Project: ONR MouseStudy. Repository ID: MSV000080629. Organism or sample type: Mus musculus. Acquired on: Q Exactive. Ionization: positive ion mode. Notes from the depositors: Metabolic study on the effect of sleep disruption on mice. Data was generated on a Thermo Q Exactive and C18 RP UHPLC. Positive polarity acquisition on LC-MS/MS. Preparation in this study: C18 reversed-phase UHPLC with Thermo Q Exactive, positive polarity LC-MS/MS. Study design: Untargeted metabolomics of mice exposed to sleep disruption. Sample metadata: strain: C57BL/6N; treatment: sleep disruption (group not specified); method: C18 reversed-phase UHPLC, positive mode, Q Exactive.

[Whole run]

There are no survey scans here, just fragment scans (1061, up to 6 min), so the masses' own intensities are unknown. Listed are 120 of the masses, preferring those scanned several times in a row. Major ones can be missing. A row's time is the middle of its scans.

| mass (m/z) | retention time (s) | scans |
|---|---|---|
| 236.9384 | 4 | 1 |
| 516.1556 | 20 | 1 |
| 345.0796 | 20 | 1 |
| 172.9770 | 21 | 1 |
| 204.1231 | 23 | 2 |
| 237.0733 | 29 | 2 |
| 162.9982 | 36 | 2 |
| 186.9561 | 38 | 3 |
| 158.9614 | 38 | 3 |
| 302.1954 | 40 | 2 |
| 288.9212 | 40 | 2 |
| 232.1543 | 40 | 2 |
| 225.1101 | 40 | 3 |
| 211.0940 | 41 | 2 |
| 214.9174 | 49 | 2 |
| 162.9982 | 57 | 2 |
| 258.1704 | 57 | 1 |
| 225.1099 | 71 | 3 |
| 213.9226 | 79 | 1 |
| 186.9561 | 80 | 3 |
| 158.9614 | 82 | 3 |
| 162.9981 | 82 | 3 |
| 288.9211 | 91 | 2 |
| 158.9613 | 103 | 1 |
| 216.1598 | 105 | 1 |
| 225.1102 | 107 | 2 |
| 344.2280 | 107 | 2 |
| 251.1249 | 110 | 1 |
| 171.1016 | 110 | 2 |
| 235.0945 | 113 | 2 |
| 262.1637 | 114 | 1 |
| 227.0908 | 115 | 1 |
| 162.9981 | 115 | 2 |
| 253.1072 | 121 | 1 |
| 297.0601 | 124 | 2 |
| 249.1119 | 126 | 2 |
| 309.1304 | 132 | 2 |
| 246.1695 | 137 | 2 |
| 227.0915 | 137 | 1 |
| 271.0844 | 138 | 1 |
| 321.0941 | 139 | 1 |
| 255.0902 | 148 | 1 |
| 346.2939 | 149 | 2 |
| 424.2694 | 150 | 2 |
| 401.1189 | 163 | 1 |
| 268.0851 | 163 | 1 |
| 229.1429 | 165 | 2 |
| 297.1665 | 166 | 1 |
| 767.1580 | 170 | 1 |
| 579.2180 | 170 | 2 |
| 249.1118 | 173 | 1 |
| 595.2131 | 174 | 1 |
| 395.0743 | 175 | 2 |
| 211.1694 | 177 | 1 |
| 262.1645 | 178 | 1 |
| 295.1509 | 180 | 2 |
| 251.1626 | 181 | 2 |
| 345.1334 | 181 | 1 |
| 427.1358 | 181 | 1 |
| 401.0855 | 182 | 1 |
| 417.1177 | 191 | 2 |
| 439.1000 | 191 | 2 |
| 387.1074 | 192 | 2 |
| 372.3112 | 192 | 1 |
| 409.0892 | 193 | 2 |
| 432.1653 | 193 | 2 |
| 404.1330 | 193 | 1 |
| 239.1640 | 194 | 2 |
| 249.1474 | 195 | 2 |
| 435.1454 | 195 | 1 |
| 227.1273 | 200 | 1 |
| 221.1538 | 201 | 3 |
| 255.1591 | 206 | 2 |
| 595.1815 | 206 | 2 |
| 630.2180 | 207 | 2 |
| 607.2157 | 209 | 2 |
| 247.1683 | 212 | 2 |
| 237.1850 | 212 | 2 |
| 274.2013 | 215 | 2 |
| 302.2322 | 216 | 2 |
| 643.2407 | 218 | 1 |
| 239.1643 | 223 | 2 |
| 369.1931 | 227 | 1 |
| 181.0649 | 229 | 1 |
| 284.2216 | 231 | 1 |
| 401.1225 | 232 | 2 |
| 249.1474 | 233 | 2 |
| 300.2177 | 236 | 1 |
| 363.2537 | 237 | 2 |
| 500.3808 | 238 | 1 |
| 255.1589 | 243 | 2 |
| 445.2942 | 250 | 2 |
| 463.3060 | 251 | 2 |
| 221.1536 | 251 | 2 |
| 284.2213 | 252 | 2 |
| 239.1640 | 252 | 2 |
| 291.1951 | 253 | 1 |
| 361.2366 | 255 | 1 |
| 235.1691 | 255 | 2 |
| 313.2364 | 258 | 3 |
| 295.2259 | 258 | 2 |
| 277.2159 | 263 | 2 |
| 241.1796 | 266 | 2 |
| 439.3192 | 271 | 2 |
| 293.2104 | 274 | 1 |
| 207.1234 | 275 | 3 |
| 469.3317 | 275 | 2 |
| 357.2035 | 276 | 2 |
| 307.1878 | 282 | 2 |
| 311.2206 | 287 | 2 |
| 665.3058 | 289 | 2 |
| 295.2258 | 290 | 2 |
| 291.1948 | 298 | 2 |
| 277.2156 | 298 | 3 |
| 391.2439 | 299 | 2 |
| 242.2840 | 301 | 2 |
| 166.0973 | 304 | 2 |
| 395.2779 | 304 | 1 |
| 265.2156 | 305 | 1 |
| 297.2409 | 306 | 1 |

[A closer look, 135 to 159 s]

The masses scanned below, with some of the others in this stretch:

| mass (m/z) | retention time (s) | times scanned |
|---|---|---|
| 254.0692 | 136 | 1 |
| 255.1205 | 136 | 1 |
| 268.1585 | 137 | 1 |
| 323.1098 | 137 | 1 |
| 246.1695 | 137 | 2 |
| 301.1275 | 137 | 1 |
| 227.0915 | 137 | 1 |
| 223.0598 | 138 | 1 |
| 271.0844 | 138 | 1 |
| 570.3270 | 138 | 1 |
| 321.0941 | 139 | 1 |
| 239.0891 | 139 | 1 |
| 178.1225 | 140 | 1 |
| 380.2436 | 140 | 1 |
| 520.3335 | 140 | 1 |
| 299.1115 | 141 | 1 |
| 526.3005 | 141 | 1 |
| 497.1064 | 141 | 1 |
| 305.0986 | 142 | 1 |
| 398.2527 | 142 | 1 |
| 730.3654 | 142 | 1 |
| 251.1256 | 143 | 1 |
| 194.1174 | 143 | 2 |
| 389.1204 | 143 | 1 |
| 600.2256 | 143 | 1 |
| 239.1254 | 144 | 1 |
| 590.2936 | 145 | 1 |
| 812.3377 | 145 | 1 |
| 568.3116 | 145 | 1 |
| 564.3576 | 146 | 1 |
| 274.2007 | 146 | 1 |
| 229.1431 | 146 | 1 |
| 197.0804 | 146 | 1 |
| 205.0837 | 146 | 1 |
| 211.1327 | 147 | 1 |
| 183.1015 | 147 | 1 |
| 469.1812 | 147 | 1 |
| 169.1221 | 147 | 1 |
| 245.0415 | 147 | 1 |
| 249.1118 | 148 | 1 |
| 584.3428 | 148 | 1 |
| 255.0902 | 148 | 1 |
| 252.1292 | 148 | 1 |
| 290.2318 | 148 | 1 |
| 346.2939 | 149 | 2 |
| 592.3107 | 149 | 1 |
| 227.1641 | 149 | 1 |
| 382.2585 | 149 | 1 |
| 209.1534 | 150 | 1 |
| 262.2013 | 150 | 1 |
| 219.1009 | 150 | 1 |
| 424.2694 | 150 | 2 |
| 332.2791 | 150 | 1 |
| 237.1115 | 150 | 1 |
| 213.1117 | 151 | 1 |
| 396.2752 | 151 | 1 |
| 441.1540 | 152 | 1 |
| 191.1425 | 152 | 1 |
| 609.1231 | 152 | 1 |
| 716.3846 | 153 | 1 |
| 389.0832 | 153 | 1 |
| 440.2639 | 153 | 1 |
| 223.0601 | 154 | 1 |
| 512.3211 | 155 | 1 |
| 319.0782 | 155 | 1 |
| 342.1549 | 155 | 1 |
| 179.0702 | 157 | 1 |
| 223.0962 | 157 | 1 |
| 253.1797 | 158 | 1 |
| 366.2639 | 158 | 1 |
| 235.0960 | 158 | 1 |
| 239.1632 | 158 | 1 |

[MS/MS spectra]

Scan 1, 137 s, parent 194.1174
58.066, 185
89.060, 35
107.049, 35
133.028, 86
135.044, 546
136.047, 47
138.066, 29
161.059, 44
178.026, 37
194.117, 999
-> Composition C11H16NO2+; not identified further.
Fragment ions: 58.066 C3H8N+ | 107.049 C7H7O+ loss of C4H9NO | 135.044 C8H7O2+ loss of C3H9N | 194.117 precursor
Ranked candidates for C11H16NO2 [M]+: (4-carboxyphenyl)methyl-trimethylazanium, C[N+](C)(C)Cc1ccc(C(=O)O)cc1: 0.15 | not listed: 0.85

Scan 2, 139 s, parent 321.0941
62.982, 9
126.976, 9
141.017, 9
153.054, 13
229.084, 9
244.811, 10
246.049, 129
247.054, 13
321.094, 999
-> Best ion formula, uncertain: C14H18NaO7+.
Fragment ions: 153.054 C8H9O3+ | 229.084 C12H14NaO3+ loss of C2H4O4 | 246.049 C11H11NaO5+• | 321.094 precursor
Ranked candidates for C14H18O7 [M+Na]+: COc1cc(C=CC(=O)OC(CO)CO)cc(OC)c1O: 0.06 | COc1cc(C=CC(=O)O)cc(OC)c1OC(CO)CO (in silico): 0.05 | not listed: 0.89

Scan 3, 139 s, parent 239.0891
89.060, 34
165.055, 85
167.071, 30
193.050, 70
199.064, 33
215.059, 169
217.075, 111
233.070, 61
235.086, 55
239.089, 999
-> Composition C10H16NaO5+; not identified further. A better scan would help confirm this.

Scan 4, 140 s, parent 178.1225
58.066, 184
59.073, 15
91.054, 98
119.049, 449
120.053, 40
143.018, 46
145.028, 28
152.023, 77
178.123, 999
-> Composition C11H16NO+; not identified further. A better scan would help confirm this.
Fragment ions: 58.066 C3H8N+ | 91.054 C7H7+ loss of C4H9NO | 119.049 C8H7O+ loss of C3H9N | 178.123 precursor
Ranked candidates for C11H16NO [M]+: (3-formylphenyl)methyl-trimethylazanium, C[N+](C)(C)Cc1cccc(C=O)c1: 0.07 | (2-formylphenyl)methyl-trimethylazanium, C[N+](C)(C)Cc1ccccc1C=O: 0.04 | not listed: 0.89

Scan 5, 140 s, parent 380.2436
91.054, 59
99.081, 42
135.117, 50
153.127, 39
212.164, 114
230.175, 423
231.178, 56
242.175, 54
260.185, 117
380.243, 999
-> Best ion formula, uncertain: C21H34NO5+. A better scan would help confirm this.
Fragment ions: 91.054 C7H7+ | 99.081 C6H11O+ | 135.117 C10H15+ | 153.127 C10H17O+ | 212.164 C12H22NO2+ | 230.175 C12H24NO3+ | 242.175 C13H24NO3+ | 260.185 C13H26NO4+ | 380.243 precursor

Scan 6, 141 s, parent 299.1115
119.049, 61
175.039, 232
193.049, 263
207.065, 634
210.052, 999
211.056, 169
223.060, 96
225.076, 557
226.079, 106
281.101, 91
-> Ion C14H19O7+, likely [M+H]+ of C14H18O7; structure open.
Fragment ions: 119.049 C8H7O+ | 193.049 C10H9O4+ | 207.065 C11H11O4+ loss of C3H8O3 | 210.052 C10H10O5+• | 223.060 C11H11O5+ loss of C3H8O2 | 225.076 C11H13O5+ loss of C3H6O2 | 281.101 C14H17O6+ loss of H2O
Ranked candidates for C14H18O7 [M+H]+: COc1cc(C=CC(=O)O)cc(OC)c1OCC(O)CO (in silico): 0.05 | COc1cc(C=CC(=O)O)cc(OC)c1OC(CO)CO (in silico): 0.05 | not listed: 0.90

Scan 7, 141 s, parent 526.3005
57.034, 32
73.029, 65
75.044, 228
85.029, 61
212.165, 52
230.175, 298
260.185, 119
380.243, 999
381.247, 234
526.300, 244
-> Best ion formula, uncertain: C27H44NO9+. This ion alone may not settle the call.
Fragment ions: 73.029 C3H5O2+ | 75.044 C3H7O2+ | 85.029 C4H5O2+ | 212.165 C12H22NO2+ | 230.175 C12H24NO3+ | 260.185 C13H26NO4+ | 380.243 C21H34NO5+ | 526.300 precursor

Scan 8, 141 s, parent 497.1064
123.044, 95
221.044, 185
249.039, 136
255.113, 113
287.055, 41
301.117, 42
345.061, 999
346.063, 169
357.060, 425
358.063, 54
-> Tentative formulas, best first: C20H21N2O13+, score 0.10.

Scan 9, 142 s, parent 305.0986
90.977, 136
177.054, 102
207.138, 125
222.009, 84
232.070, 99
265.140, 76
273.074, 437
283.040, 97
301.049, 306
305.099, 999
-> Best ion formula, uncertain: C14H18NaO6+. A better scan would help confirm this.

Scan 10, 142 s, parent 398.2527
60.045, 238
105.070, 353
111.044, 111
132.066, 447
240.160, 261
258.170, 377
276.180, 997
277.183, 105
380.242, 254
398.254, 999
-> Ion C21H36NO6+, likely [M+H]+ of C21H35NO6; structure open.
Fragment ions: 60.045 C2H6NO+ | 105.070 C8H9+ | 111.044 C6H7O2+ | 132.066 C5H10NO3+ | 240.160 C13H22NO3+ | 258.170 C13H24NO4+ | 276.180 C13H26NO5+ | 380.242 C21H34NO5+ loss of H2O | 398.254 precursor

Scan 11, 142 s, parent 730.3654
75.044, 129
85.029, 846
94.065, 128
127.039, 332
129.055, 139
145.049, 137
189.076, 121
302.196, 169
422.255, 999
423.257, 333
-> Fragments with one fitting formula: 127.039 C6H7O3+, 94.065 C6H8N+, 85.029 C4H5O2+, 75.044 C3H7O2+.

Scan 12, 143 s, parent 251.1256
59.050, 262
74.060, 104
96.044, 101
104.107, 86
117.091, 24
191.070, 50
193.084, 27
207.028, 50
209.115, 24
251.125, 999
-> Best ion formula, uncertain: C12H20NaO4+. A better scan would help confirm this.

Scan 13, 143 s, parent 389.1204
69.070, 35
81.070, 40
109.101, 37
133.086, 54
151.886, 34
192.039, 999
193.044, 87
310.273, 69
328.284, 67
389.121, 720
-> Best ion formula, uncertain: C18H22NaO8+.
Fragment ions: 81.070 C6H9+ | 133.086 C6H13O3+ | 192.039 C8H9NaO4+• | 389.121 precursor

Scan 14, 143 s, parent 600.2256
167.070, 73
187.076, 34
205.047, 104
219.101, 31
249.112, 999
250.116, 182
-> Ion C27H38NO14+, likely [M+NH4]+ of C27H34O14; structure open. Class: Lignan glycosides.
Fragment ions: 167.070 C9H11O3+ | 249.112 C14H17O4+

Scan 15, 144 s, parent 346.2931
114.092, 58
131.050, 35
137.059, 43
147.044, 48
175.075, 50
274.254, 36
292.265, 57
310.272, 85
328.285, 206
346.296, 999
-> Best ion formula, uncertain: C19H40NO4+. A better scan would help confirm this.
Fragment ions: 114.092 C6H12NO+ | 137.059 C8H9O2+ | 274.254 C19H32N+ | 292.265 C19H34NO+ loss of 3 H2O | 328.285 C19H38NO3+ loss of H2O | 346.296 precursor

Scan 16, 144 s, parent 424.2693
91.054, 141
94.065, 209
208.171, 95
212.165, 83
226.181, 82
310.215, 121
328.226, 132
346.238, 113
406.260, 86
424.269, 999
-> Ion C23H38NO6+, likely [M+H]+ of C23H37NO6; structure open.
Fragment ions: 91.054 C7H7+ | 94.065 C6H8N+ | 208.171 C13H22NO+ | 212.165 C12H22NO2+ | 226.181 C13H24NO2+ | 328.226 C21H30NO2+ | 346.238 C21H32NO3+ loss of C2H6O3 | 406.260 C23H36NO5+ loss of H2O | 424.269 precursor

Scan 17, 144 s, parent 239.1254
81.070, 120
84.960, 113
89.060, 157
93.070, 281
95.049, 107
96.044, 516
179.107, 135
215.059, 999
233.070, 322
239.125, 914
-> Best ion formula, uncertain: C11H20NaO4+. This ion alone may not settle the call.

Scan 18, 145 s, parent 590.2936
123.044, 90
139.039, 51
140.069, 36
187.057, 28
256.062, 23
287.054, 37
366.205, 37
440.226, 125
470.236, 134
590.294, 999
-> Best ion formula, uncertain: C29H45NNaO10+. This ion alone may not settle the call.
Fragment ions: 123.044 C7H7O2+ | 139.039 C7H7O3+ | 140.069 C5H11NNaO2+ | 187.057 C6H12NaO5+ | 366.205 C21H29NNaO3+ | 590.294 precursor

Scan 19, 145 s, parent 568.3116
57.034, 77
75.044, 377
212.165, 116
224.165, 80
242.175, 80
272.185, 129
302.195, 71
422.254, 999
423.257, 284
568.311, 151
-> Best ion formula, uncertain: C29H46NO10+.
Fragment ions: 57.034 C3H5O+ | 75.044 C3H7O2+ | 212.165 C12H22NO2+ | 224.165 C13H22NO2+ | 242.175 C13H24NO3+ | 272.185 C14H26NO4+ | 302.195 C15H28NO5+ | 422.254 C23H36NO6+ | 568.311 precursor

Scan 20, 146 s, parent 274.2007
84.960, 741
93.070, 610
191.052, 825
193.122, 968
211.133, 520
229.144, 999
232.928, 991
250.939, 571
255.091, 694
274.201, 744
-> Best ion formula, uncertain: C14H28NO4+.

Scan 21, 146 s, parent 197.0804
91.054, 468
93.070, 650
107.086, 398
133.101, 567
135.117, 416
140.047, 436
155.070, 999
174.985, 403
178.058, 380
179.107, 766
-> Ion C10H13O4+, likely [M+H]+ of C10H12O4; structure open.
Fragment ions: 91.054 C7H7+ | 93.070 C7H9+ | 107.086 C8H11+ loss of C2H2O4 | 140.047 C7H8O3+• | 155.070 C8H11O3+ loss of C2H2O

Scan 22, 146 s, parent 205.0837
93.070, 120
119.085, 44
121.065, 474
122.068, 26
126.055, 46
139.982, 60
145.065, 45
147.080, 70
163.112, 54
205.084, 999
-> Best ion formula, uncertain: C10H14NaO3+. A better scan would help confirm this.
Fragment ions: 93.070 C7H9+ | 119.085 C9H11+ loss of CH3NaO3 | 121.065 C8H9O+ loss of C2H5NaO2 | 145.065 C10H9O+ | 147.080 C10H11O+ | 205.084 precursor

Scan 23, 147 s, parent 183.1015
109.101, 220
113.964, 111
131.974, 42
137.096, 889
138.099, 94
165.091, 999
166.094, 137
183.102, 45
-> Ion C10H15O3+, likely [M+H]+ of C10H14O3; structure open.
Fragment ions: 109.101 C8H13+ loss of C2H2O3 | 137.096 C9H13O+ loss of CH2O2 | 165.091 C10H13O2+ loss of H2O | 183.102 precursor

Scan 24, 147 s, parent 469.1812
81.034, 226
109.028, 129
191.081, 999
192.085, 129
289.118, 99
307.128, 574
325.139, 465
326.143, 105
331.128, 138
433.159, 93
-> Best ion formula, uncertain: C21H29N2O10+.
Fragment ions: 81.034 C5H5O+ | 109.028 C6H5O2+ | 191.081 C10H11N2O2+ | 289.118 C15H17N2O4+ | 307.128 C15H19N2O5+ | 325.139 C15H21N2O6+ | 331.128 C17H19N2O5+ | 433.159 C21H25N2O8+ loss of 2 H2O

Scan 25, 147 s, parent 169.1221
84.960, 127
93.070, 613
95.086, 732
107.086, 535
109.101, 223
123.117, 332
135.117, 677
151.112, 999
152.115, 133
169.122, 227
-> Composition C10H17O2+; not identified further.
Fragment ions: 93.070 C7H9+ loss of C3H8O2 | 95.086 C7H11+ loss of C3H6O2 | 107.086 C8H11+ loss of C2H6O2 | 109.101 C8H13+ loss of C2H4O2 | 123.117 C9H15+ loss of CH2O2 | 151.112 C10H15O+ loss of H2O | 169.122 precursor

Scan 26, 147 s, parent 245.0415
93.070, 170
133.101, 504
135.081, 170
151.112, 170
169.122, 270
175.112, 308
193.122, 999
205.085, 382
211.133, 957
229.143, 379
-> Composition C11H10NaO5+; not identified further. This ion alone may not settle the call. Much of the strong signal is not assigned to this ion.

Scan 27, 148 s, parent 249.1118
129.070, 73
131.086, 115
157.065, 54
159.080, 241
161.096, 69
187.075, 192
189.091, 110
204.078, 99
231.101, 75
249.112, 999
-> Composition C14H17O4+; not identified further.
Fragment ions: 129.070 C10H9+ | 131.086 C10H11+ | 157.065 C11H9O+ loss of C3H8O3 | 159.080 C11H11O+ loss of C3H6O3 | 161.096 C11H13O+ loss of C3H4O3 | 187.075 C12H11O2+ loss of C2H6O2 | 189.091 C12H13O2+ loss of C2H4O2 | 204.078 C12H12O3+• | 231.101 C14H15O3+ loss of H2O | 249.112 precursor

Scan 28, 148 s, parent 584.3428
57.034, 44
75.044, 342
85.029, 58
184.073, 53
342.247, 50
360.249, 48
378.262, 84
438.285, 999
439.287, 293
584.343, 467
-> Neutral losses: C6H10O4 to 438.285. Fragments with one fitting formula: 85.029 C4H5O2+, 75.044 C3H7O2+.

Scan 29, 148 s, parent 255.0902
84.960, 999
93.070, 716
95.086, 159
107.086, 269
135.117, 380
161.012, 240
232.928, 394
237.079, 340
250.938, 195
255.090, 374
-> Neutral losses: H2O to 237.079. Fragments with one fitting formula: 135.117 C10H15+, 107.086 C8H11+, 95.086 C7H11+, 93.070 C7H9+.

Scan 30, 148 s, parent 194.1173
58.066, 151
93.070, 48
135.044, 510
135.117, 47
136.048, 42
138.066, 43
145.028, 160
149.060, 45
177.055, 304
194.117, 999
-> Best ion formula, uncertain: C11H16NO2+.
Fragment ions: 58.066 C3H8N+ | 93.070 C7H9+ | 135.044 C8H7O2+ loss of C3H9N | 135.117 C10H15+ loss of CHNO2 | 149.060 C9H9O2+ loss of C2H7N | 194.117 precursor
Ranked candidates for C11H16NO2 [M]+: (4-carboxyphenyl)methyl-trimethylazanium, C[N+](C)(C)Cc1ccc(C(=O)O)cc1: 0.16 | not listed: 0.84

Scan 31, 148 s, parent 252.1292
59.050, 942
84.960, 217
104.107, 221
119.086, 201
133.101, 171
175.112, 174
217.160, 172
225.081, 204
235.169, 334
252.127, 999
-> No confident match or formula.

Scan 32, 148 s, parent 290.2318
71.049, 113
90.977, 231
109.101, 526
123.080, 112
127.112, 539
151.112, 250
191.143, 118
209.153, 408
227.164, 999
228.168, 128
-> Ion C15H32NO4+, likely [M+NH4]+ of C15H28O4; structure open.
Fragment ions: 71.049 C4H7O+ | 109.101 C8H13+ | 123.080 C8H11O+ | 127.112 C8H15O+ | 151.112 C10H15O+ | 191.143 C13H19O+ | 209.153 C13H21O2+ | 227.164 C13H23O3+

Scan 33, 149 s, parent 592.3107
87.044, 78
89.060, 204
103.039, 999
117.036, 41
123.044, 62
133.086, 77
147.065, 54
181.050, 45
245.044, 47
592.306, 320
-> Fragments with one fitting formula: 103.039 C4H7O3+, 89.060 C4H9O2+, 87.044 C4H7O2+. Possible markers: 89.060 (polyethylene glycol unit). Tentative formulas, best first: C31H46NO10+, score 0.38.

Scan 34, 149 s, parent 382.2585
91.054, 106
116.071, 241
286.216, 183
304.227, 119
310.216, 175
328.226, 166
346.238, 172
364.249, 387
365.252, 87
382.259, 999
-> Ion C21H36NO5+, likely [M+H]+ of C21H35NO5; structure open.
Fragment ions: 91.054 C7H7+ | 116.071 C5H10NO2+ | 286.216 C19H28NO+ | 304.227 C19H30NO2+ loss of C2H6O3 | 310.216 C21H28NO+ | 328.226 C21H30NO2+ loss of 3 H2O | 346.238 C21H32NO3+ loss of 2 H2O | 364.249 C21H34NO4+ loss of H2O | 382.259 precursor
Ranked candidates for C21H35NO5 [M+H]+: OCC1C(O)C(O)C(O)C(O)N1CCCCCCCCCc1ccccc1: 0.06 | OCC1NC(CCCCCCCCCc2ccc(O)cc2)C(O)C(O)C1O: 0.05 | not listed: 0.89

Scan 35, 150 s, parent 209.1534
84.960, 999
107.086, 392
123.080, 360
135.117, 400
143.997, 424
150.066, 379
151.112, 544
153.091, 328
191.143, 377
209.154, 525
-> Ion C13H21O2+, likely [M+H]+ of C13H20O2; structure open.
Fragment ions: 107.086 C8H11+ | 123.080 C8H11O+ loss of C5H10O | 135.117 C10H15+ loss of C3H6O2 | 151.112 C10H15O+ loss of C3H6O | 153.091 C9H13O2+ loss of C4H8 | 191.143 C13H19O+ loss of H2O | 209.154 precursor
Ranked candidates for C13H20O2 [M+H]+: CC(=O)C=CC12OC1(C)CCCC2(C)C: 0.10 | CC(=O)C=CC1C(C)=CC(O)CC1(C)C: 0.06 | not listed: 0.84

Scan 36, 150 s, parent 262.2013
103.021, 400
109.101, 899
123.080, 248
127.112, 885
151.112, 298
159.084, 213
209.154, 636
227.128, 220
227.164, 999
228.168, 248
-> Ion C13H28NO4+, likely [M+NH4]+ of C13H24O4; structure open.
Fragment ions: 109.101 C8H13+ | 123.080 C8H11O+ | 127.112 C8H15O+ | 151.112 C10H15O+ | 209.154 C13H21O2+ loss of 2 H2O + NH3 | 227.164 C13H23O3+ loss of H2O + NH3
Ranked candidates for C13H24O4 [M+NH4]+: CC(=O)CCC(O)C1(C)CCC(C(C)(C)O)O1: 0.11 | not listed: 0.89

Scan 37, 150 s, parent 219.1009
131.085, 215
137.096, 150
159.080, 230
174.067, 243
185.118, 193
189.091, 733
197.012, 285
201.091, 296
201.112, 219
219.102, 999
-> Composition C13H15O3+; not identified further.
Fragment ions: 131.085 C10H11+ loss of C3H4O3 | 137.096 C9H13O+ loss of C4H2O2 | 159.080 C11H11O+ loss of C2H4O2 | 174.067 C11H10O2+• | 189.091 C12H13O2+ loss of CH2O | 201.091 C13H13O2+ loss of H2O | 219.102 precursor

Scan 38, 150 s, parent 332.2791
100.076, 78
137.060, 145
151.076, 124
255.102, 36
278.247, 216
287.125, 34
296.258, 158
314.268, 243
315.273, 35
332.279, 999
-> Ion C18H38NO4+, likely [M+H]+ of C18H37NO4; structure open.
Fragment ions: 100.076 C5H10NO+ | 137.060 C8H9O2+ | 151.076 C9H11O2+ | 278.247 C18H32NO+ loss of 3 H2O | 296.258 C18H34NO2+ loss of 2 H2O | 314.268 C18H36NO3+ loss of H2O | 332.279 precursor

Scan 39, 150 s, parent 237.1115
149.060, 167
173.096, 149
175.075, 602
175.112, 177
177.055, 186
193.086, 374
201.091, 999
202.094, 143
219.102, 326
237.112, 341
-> Ion C13H17O4+, likely [M+H]+ of C13H16O4; structure open.
Fragment ions: 149.060 C9H9O2+ loss of C4H8O2 | 173.096 C12H13O+ loss of CH2O2 + H2O | 175.075 C11H11O2+ loss of C2H6O2 | 175.112 C12H15O+ loss of CH2O3 | 177.055 C10H9O3+ loss of C3H8O | 193.086 C11H13O3+ loss of C2H4O | 201.091 C13H13O2+ loss of 2 H2O | 219.102 C13H15O3+ loss of H2O | 237.112 precursor
Ranked candidates for C13H16O4 [M+H]+: COc1cccc2c1C(=O)OC(CC(C)O)C2 (in silico): 0.19 | not listed: 0.81

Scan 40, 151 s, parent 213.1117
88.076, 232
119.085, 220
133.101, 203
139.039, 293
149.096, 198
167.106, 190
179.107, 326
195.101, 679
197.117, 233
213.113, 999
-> Ion C11H17O4+, likely [M+H]+ of C11H16O4; structure open.
Fragment ions: 119.085 C9H11+ loss of C2H6O4 | 133.101 C10H13+ loss of CH4O4 | 139.039 C7H7O3+ loss of C4H10O | 149.096 C10H13O+ loss of CH2O2 + H2O | 167.106 C10H15O2+ loss of CH2O2 | 195.101 C11H15O3+ loss of H2O | 213.113 precursor

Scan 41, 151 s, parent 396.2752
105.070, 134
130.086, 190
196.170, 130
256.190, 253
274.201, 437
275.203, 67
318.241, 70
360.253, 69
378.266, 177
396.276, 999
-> Ion C22H38NO5+, likely [M+H]+ of C22H37NO5; structure open.
Fragment ions: 105.070 C8H9+ | 130.086 C6H12NO2+ | 196.170 C12H22NO+ | 256.190 C14H26NO3+ | 274.201 C14H28NO4+ | 360.253 C22H34NO3+ loss of 2 H2O | 378.266 C22H36NO4+ loss of H2O | 396.276 precursor

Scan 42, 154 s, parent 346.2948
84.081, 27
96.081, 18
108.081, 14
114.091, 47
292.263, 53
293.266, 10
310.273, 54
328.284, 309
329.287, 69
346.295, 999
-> Ion C19H40NO4+, likely [M+H]+ of C19H39NO4; structure open.
Fragment ions: 84.081 C5H10N+ | 96.081 C6H10N+ | 108.081 C7H10N+ | 114.091 C6H12NO+ | 292.263 C19H34NO+ loss of 3 H2O | 310.273 C19H36NO2+ loss of 2 H2O | 328.284 C19H38NO3+ loss of H2O | 346.295 precursor

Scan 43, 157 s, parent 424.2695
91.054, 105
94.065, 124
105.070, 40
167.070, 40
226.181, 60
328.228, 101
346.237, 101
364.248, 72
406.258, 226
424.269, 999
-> Composition C23H38NO6+; not identified further.
Fragment ions: 91.054 C7H7+ | 94.065 C6H8N+ | 105.070 C8H9+ | 167.070 C9H11O3+ | 226.181 C13H24NO2+ | 328.228 C21H30NO2+ | 346.237 C21H32NO3+ loss of C2H6O3 | 364.248 C21H34NO4+ loss of C2H4O2 | 406.258 C23H36NO5+ loss of H2O | 424.269 precursor

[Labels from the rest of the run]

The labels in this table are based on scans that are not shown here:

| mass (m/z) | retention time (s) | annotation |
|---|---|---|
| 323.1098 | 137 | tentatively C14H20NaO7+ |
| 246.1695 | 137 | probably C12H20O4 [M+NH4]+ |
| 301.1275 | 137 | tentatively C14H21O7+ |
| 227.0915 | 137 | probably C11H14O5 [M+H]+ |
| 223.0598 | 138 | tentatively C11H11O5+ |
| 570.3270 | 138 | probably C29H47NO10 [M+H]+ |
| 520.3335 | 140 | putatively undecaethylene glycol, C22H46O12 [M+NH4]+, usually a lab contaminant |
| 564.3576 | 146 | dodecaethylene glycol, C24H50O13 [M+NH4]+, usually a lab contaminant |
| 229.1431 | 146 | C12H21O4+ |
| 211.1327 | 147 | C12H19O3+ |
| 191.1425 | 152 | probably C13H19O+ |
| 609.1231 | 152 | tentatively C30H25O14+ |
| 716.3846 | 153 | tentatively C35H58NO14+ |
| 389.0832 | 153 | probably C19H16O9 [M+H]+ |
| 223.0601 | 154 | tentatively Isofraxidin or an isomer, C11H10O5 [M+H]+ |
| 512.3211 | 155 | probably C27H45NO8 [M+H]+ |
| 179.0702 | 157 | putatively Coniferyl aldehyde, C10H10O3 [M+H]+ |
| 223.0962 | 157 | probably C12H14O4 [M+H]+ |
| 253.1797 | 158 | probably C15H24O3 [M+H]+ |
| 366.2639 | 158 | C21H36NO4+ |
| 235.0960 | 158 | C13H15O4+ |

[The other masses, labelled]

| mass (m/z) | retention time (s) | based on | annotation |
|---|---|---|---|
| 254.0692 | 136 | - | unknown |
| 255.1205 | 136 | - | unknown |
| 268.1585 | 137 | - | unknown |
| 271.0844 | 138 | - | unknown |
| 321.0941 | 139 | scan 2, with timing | probably [M+Na]+ of the molecule that gives 299.1115 (C14H18O7) |
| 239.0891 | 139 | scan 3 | probably C10H16NaO5+ |
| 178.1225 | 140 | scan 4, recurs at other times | probably C11H16NO+ (perhaps background, or a peak's tail) |
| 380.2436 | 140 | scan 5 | tentatively C21H34NO5+ |
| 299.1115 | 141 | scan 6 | probably C14H18O7 [M+H]+ |
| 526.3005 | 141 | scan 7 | tentatively C27H44NO9+ |
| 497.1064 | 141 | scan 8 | unknown |
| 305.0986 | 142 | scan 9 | tentatively C14H18NaO6+ |
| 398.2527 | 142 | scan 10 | probably C21H35NO6 [M+H]+ |
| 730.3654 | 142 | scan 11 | unknown |
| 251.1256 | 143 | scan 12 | tentatively C12H20NaO4+ |
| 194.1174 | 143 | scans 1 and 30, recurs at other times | C11H16NO2+ (perhaps background, or a peak's tail) |
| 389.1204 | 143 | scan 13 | tentatively C18H22NaO8+ |
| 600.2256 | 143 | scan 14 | probably C27H34O14 [M+NH4]+ |
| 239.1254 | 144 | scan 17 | tentatively C11H20NaO4+ |
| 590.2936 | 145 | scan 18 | tentatively C29H45NNaO10+ |
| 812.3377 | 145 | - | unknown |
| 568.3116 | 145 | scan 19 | tentatively C29H46NO10+ |
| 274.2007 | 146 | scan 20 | tentatively C14H28NO4+ |
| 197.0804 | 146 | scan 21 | probably C10H12O4 [M+H]+ |
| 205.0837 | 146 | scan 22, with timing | probably [M+Na]+ of the molecule that gives 183.1015 (C10H14O3) |
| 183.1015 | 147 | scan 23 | probably C10H14O3 [M+H]+ |
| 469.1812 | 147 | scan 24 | tentatively C21H29N2O10+ |
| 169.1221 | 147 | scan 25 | C10H17O2+ |
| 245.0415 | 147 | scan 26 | probably C11H10NaO5+ (the spectrum may be mixed) |
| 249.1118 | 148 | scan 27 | C14H17O4+ |
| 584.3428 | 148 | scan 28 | unknown |
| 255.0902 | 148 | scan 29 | unknown |
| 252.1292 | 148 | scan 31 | unknown |
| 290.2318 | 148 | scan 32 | probably C15H28O4 [M+NH4]+ |
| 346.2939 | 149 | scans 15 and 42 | probably C19H39NO4 [M+H]+ |
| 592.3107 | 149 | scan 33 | unknown |
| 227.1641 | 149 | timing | probably [M+H-H2O]+ of the molecule that gives 262.2013 (C13H24O4) |
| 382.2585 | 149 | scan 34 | probably C21H35NO5 [M+H]+ |
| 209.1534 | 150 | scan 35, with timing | probably [M+H-2H2O]+ of the molecule that gives 262.2013 (C13H24O4) |
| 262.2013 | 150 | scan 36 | probably C13H24O4 [M+NH4]+ |
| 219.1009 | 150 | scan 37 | C13H15O3+ |
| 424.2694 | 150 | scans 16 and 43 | probably C23H37NO6 [M+H]+ |
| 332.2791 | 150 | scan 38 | probably C18H37NO4 [M+H]+ |
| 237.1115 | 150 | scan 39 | probably C13H16O4 [M+H]+ |
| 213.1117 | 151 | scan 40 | probably C11H16O4 [M+H]+ |
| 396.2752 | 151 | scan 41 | probably C22H37NO5 [M+H]+ |
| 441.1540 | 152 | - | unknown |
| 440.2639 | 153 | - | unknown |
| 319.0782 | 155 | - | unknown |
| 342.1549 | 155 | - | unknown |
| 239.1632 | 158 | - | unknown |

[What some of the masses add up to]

- At 141 s, 2 masses probably come from one molecule, C14H18O7: 299.1115 [M+H]+ and 321.0941 [M+Na]+.
- At 147 s, 2 masses probably come from one molecule, C10H14O3: 183.1015 [M+H]+ and 205.0837 [M+Na]+.
- At 150 s, 3 masses probably come from one molecule, C13H24O4: 262.2013 [M+NH4]+, 227.1641 [M+H-H2O]+ and 209.1534 [M+H-2H2O]+.